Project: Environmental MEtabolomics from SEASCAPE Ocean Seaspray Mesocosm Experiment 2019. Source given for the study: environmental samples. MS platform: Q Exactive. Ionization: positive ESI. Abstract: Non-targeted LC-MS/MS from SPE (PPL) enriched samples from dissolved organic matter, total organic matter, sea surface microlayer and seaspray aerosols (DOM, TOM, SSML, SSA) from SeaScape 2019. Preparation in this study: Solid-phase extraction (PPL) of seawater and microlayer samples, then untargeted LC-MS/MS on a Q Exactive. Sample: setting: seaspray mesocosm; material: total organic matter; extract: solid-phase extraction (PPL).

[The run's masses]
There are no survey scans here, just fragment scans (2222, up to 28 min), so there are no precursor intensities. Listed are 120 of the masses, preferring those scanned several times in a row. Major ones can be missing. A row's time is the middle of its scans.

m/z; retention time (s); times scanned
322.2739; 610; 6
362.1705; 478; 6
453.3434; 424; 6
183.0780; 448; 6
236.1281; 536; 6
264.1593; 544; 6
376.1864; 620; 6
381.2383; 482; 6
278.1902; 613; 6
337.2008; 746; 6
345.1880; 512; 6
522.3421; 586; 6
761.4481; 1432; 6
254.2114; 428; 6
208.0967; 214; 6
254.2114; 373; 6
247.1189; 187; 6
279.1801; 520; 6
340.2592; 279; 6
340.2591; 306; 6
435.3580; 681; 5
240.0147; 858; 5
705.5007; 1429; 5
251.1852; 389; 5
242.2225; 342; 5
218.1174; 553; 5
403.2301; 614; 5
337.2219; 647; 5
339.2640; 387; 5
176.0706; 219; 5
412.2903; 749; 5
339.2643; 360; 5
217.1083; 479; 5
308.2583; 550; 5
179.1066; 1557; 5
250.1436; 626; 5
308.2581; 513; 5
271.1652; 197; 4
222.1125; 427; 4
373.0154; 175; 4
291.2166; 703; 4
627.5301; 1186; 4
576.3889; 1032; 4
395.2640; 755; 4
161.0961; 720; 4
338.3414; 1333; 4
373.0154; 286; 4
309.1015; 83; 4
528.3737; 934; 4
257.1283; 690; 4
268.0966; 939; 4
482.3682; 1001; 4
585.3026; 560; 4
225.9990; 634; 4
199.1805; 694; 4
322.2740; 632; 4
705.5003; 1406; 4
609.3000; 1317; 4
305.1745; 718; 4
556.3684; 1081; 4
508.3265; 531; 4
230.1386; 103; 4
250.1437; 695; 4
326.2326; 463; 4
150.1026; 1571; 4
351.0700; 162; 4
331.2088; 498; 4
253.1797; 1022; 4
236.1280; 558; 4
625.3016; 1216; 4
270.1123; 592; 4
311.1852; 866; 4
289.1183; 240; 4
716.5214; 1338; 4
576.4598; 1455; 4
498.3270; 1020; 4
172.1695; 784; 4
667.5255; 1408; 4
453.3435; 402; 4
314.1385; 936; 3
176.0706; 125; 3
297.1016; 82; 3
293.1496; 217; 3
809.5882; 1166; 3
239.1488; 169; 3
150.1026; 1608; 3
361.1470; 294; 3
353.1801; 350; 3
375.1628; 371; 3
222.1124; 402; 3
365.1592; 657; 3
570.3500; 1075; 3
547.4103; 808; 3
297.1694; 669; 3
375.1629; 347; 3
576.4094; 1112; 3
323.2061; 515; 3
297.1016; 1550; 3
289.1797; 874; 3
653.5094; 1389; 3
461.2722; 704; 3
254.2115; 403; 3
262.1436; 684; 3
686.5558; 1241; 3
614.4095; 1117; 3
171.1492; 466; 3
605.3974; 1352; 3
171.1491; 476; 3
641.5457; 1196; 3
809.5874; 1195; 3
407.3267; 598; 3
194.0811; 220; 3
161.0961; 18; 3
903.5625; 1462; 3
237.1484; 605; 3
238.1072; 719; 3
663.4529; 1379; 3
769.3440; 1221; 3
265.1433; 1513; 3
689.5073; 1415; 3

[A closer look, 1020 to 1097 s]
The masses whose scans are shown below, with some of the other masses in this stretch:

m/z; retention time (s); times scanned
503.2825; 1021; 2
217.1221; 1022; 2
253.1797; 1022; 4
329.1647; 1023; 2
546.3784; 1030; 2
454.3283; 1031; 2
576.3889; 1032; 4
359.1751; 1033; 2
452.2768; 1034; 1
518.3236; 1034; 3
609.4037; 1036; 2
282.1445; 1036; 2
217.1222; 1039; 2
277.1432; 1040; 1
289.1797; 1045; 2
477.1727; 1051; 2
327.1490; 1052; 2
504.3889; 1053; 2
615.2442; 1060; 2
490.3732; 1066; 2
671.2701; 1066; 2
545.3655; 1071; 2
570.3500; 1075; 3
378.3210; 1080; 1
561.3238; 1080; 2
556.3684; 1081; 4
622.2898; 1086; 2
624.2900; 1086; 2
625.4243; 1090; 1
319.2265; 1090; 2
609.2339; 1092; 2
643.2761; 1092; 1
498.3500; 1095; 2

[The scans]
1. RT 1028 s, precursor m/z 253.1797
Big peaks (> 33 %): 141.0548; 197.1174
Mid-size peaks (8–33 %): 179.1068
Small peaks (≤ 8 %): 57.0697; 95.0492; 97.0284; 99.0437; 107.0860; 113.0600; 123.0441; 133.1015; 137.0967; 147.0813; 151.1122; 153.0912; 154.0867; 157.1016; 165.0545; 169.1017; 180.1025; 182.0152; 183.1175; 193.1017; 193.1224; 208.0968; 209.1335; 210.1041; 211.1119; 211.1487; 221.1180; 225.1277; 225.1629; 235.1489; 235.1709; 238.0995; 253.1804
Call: Ion formula C15H25O3+; adduct and structure open. Confidence 1.00.
Peak formulas, by exact mass:
97.0284: C5H5O2+
123.0441: C7H7O2+
141.0548: C7H9O3+
179.1068: C11H15O2+ (C4H10O lost)
197.1174: C11H17O3+ (C4H8 lost)
253.1804: precursor

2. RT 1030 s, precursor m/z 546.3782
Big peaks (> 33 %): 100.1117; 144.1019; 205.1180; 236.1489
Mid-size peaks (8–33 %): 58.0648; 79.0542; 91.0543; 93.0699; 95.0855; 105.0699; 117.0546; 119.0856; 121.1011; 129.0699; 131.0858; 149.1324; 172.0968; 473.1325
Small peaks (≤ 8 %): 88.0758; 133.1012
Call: [M+H]+ of LDGTS 22:6, C32H51NO6 (rule-based lipid annotation). The chain is known only by its carbons and double bonds.
Peak formulas, by exact mass:
58.0648: C3H8N+
79.0542: C6H7+
88.0758: C4H10NO+
91.0543: C7H7+
93.0699: C7H9+
95.0855: C7H11+
100.1117: C6H14N+
105.0699: C8H9+
117.0546: C5H9O3+
119.0856: C9H11+
121.1011: C9H13+
129.0699: C10H9+
131.0858: C10H11+
133.1012: C10H13+
144.1019: C7H14NO2+
149.1324: C11H17+
172.0968: C8H14NO3+
236.1489: C10H22NO5+

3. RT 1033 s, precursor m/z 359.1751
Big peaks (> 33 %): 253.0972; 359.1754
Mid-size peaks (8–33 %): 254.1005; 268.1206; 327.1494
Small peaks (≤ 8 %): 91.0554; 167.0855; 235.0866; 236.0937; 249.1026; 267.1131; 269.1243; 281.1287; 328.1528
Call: C23H23N2O2+; most likely C23H22N2O2 as [M+H]+. No structure assigned. Confidence 0.88.
Peak formulas, by exact mass:
235.0866: C15H11N2O+
249.1026: C16H13N2O+
253.0972: C15H13N2O2+
268.1206: C16H16N2O2+•
327.1494: C22H19N2O+ (CH4O lost)
359.1754: precursor

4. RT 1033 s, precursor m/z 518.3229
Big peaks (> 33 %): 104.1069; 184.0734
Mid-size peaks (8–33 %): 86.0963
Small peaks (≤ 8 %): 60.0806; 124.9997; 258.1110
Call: Lipid: LPC 18:3 (C26H48NO7P, [M+H]+). The chain is known only by its carbons and double bonds.
Peak formulas, by exact mass:
86.0963: C5H12N+
104.1069: C5H14NO+
124.9997: C2H6O4P+
184.0734: C5H15NO4P+

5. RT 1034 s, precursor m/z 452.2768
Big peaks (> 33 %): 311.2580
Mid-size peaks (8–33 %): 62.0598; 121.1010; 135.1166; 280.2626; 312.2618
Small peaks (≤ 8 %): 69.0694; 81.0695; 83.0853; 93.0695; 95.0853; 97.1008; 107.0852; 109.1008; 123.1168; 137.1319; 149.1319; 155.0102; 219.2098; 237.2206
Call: Fragments are those of a lysophosphatidylethanolamine. Mass fits LPE 16:1, C21H42NO7P, as [M+H]+.
Peak formulas, by exact mass:
62.0598: C2H8NO+
69.0694: C5H9+
81.0695: C6H9+
83.0853: C6H11+
95.0853: C7H11+
109.1008: C8H13+
121.1010: C9H13+
123.1168: C9H15+
135.1166: C10H15+
149.1319: C11H17+
155.0102: C3H8O5P+
219.2098: C16H27+
237.2206: C16H29O+
280.2626: C18H34NO+
311.2580: C19H35O3+

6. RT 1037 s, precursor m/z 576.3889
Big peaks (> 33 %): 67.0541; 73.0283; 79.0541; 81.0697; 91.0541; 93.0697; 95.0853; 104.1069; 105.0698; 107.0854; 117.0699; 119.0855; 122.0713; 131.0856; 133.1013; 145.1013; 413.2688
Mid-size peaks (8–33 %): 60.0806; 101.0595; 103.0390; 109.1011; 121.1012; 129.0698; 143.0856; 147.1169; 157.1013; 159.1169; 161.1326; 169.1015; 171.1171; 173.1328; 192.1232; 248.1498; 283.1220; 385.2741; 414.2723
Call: Ion formula C33H54NO7+; adduct and structure open. Confidence 0.91.
Peak formulas, by exact mass:
60.0806: C3H10N+
67.0541: C5H7+
73.0283: C3H5O2+
79.0541: C6H7+
81.0697: C6H9+
91.0541: C7H7+
93.0697: C7H9+
95.0853: C7H11+
101.0595: C5H9O2+
103.0390: C4H7O3+
104.1069: C5H14NO+
105.0698: C8H9+
107.0854: C8H11+
109.1011: C8H13+
117.0699: C9H9+
119.0855: C9H11+
121.1012: C9H13+
129.0698: C10H9+
131.0856: C10H11+
133.1013: C10H13+
143.0856: C11H11+
145.1013: C11H13+
147.1169: C11H15+
157.1013: C12H13+
159.1169: C12H15+
161.1326: C12H17+
169.1015: C13H13+
171.1171: C13H15+
173.1328: C13H17+
192.1232: C8H18NO4+
248.1498: C11H22NO5+
385.2741: C25H37O3+
413.2688: C26H37O4+

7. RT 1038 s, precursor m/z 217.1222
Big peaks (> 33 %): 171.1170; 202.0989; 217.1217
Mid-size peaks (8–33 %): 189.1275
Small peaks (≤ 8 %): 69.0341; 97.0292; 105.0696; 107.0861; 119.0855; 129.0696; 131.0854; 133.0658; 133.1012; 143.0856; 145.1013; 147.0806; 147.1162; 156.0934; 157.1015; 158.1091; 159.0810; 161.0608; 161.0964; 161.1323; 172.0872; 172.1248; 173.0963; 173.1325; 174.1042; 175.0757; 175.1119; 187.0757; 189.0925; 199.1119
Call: Ion formula C14H17O2+; adduct and structure open. Confidence 1.00.
Peak formulas, by exact mass:
119.0855: C9H11+ (C5H6O2 lost)
131.0854: C10H11+ (C4H6O2 lost)
143.0856: C11H11+ (C3H6O2 lost)
145.1013: C11H13+ (C3H4O2 lost)
147.0806: C10H11O+ (C4H6O lost)
156.0934: C12H12+•
157.1015: C12H13+ (C2H4O2 lost)
171.1170: C13H15+ (CH2O2 lost)
173.1325: C13H17+ (CO2 lost)
175.1119: C12H15O+ (C2H2O lost)
189.1275: C13H17O+ (CO lost)
199.1119: C14H15O+ (H2O lost)
202.0989: C13H14O2+•
217.1217: precursor

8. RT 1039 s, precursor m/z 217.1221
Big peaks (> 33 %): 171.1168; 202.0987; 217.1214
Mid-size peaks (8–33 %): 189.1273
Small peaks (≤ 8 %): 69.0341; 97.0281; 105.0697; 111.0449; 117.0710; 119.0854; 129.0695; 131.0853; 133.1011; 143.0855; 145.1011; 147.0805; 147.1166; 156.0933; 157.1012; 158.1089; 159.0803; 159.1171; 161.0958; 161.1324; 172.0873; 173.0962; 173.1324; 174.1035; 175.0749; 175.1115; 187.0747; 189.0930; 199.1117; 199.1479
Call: Ion formula C14H17O2+; adduct and structure open. Confidence 0.99.
Peak formulas, by exact mass:
119.0854: C9H11+ (C5H6O2 lost)
131.0853: C10H11+ (C4H6O2 lost)
143.0855: C11H11+ (C3H6O2 lost)
145.1011: C11H13+ (C3H4O2 lost)
147.0805: C10H11O+ (C4H6O lost)
156.0933: C12H12+•
157.1012: C12H13+ (C2H4O2 lost)
171.1168: C13H15+ (CH2O2 lost)
173.1324: C13H17+ (CO2 lost)
175.1115: C12H15O+ (C2H2O lost)
189.1273: C13H17O+ (CO lost)
199.1117: C14H15O+ (H2O lost)
202.0987: C13H14O2+•
217.1214: precursor

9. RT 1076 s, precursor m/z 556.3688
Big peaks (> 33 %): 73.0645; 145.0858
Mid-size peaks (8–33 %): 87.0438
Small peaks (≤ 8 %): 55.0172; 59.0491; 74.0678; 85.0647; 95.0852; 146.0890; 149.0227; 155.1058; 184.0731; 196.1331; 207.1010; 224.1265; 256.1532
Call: C26H54NO11+; most likely C26H50O11 as [M+NH4]+. No structure assigned. Confidence 0.73.
Peak formulas, by exact mass:
73.0645: C4H9O+
87.0438: C4H7O2+
145.0858: C7H13O3+

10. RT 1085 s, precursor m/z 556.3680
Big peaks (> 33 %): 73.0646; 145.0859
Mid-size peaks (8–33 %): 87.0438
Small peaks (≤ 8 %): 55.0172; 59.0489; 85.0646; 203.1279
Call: C26H54NO11+; most likely C26H50O11 as [M+NH4]+. No structure assigned. Confidence 0.74.
Peak formulas, by exact mass:
73.0646: C4H9O+
87.0438: C4H7O2+
145.0859: C7H13O3+

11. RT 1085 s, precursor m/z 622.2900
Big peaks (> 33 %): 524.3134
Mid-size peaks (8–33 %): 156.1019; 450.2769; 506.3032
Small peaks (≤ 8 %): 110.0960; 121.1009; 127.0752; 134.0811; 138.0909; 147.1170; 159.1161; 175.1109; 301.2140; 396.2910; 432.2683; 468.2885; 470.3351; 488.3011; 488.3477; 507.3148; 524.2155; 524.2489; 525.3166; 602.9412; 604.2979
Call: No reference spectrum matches. Formula: undetermined. Precursor loses H3PO4 to 524.3134. Low-mass fragments fit 156.1019 C8H14NO2+.

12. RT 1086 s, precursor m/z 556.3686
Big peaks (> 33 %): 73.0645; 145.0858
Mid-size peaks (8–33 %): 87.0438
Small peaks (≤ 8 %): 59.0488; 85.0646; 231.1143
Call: C26H54NO11+; most likely C26H50O11 as [M+NH4]+. No structure assigned. Confidence 0.74.
Peak formulas, by exact mass:
73.0645: C4H9O+
87.0438: C4H7O2+
145.0858: C7H13O3+

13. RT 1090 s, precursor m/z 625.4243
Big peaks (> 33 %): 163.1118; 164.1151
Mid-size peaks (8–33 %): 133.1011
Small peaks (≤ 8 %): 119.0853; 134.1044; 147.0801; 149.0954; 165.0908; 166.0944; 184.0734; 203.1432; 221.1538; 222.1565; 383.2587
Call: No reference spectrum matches. Formula: undetermined. Low-mass fragments fit 163.1118 C11H15O+, 133.1011 C10H13+.

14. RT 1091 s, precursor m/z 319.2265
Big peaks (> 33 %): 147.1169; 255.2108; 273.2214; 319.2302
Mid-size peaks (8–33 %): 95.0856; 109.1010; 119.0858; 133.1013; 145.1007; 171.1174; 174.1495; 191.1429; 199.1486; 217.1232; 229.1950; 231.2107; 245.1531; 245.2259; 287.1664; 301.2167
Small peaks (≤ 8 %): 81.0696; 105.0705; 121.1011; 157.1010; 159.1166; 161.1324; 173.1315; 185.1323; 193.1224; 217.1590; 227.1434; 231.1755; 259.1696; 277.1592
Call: C20H31O3+; most likely C20H30O3 as [M+H]+. No structure assigned. Confidence 0.73.
Possible structures for C20H30O3 [M+H]+ (probability):
Isosteviol, CC12CCC3C(CCC4C(C)(C(=O)O)CCCC34C)(CC1=O)C2: 0.19
CC12CCC3C(CCC4C(C)(C(=O)O)CCCC43C)(C1)C(=O)C2: 0.08
Steviol, C=C1CC23CCC4C(C)(C(=O)O)CCCC4(C)C2CCC1(O)C3: 0.05
none of these: 0.68
Peak formulas, by exact mass:
81.0696: C6H9+
95.0856: C7H11+
105.0705: C8H9+
109.1010: C8H13+
119.0858: C9H11+
121.1011: C9H13+
133.1013: C10H13+
145.1007: C11H13+
147.1169: C11H15+
157.1010: C12H13+
159.1166: C12H15+
161.1324: C12H17+
171.1174: C13H15+
173.1315: C13H17+
185.1323: C14H17+
191.1429: C13H19O+
193.1224: C12H17O2+
199.1486: C15H19+
217.1590: C15H21O+
229.1950: C17H25+ (C3H6O3 lost)
231.2107: C17H27+ (C3H4O3 lost)
245.1531: C16H21O2+ (C4H10O lost)
245.2259: C18H29+ (C2H2O3 lost)
255.2108: C19H27+ (CH2O2 + H2O lost)
259.1696: C17H23O2+ (C3H8O lost)
273.2214: C19H29O+ (CH2O2 lost)
301.2167: C20H29O2+ (H2O lost)
319.2302: precursor

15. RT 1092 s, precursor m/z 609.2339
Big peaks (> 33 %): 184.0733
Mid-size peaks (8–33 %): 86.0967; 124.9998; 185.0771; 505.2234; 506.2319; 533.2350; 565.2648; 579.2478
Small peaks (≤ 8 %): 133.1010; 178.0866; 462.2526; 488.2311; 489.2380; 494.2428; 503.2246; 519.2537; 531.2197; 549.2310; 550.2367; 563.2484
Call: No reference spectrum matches. Candidate ion formulas, none certain: C29H36F3N4O5S+, score 0.15. Low-mass fragments fit 86.0967 C5H12N+.

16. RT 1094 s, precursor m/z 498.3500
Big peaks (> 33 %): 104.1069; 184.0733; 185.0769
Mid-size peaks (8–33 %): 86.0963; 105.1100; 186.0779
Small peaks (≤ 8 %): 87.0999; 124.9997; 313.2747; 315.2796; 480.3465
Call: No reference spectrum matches. Formula: undetermined. Low-mass fragments fit 104.1069 C5H14NO+, 86.0963 C5H12N+.

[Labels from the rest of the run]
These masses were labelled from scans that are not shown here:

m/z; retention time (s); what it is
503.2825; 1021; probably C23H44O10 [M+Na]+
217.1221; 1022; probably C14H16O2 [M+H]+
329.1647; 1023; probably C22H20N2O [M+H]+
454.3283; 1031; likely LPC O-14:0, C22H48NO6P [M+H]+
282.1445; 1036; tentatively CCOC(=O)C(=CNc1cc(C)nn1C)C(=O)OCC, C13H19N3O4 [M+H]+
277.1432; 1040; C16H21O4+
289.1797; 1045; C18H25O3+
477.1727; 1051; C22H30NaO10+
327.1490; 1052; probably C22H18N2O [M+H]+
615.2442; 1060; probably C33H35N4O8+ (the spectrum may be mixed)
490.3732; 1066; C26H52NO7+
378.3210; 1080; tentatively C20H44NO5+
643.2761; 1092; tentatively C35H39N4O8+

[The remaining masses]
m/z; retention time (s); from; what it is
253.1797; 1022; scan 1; C15H25O3+
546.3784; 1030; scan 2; LDGTS 22:6, C32H51NO6 [M+H]+
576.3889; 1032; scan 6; C33H54NO7+
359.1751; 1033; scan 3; probably C23H22N2O2 [M+H]+
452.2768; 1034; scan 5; LPE 16:1, C21H42NO7P [M+H]+
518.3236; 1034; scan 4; LPC 18:3, C26H48NO7P [M+H]+
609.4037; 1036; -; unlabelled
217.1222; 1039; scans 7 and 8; C14H17O2+
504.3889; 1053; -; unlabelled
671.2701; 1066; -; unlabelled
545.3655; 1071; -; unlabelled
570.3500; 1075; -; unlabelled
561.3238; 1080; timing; probably [M+Na]+ of the molecule that gives 556.3684 (C26H50O11)
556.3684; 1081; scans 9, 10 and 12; probably C26H50O11 [M+NH4]+
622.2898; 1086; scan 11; unlabelled
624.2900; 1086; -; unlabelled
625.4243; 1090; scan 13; unlabelled
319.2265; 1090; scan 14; probably C20H30O3 [M+H]+
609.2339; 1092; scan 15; unlabelled
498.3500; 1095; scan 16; unlabelled

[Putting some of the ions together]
- At 1081 s, 2 masses probably come from one molecule, C26H50O11: 556.3684 [M+NH4]+ and 561.3238 [M+Na]+.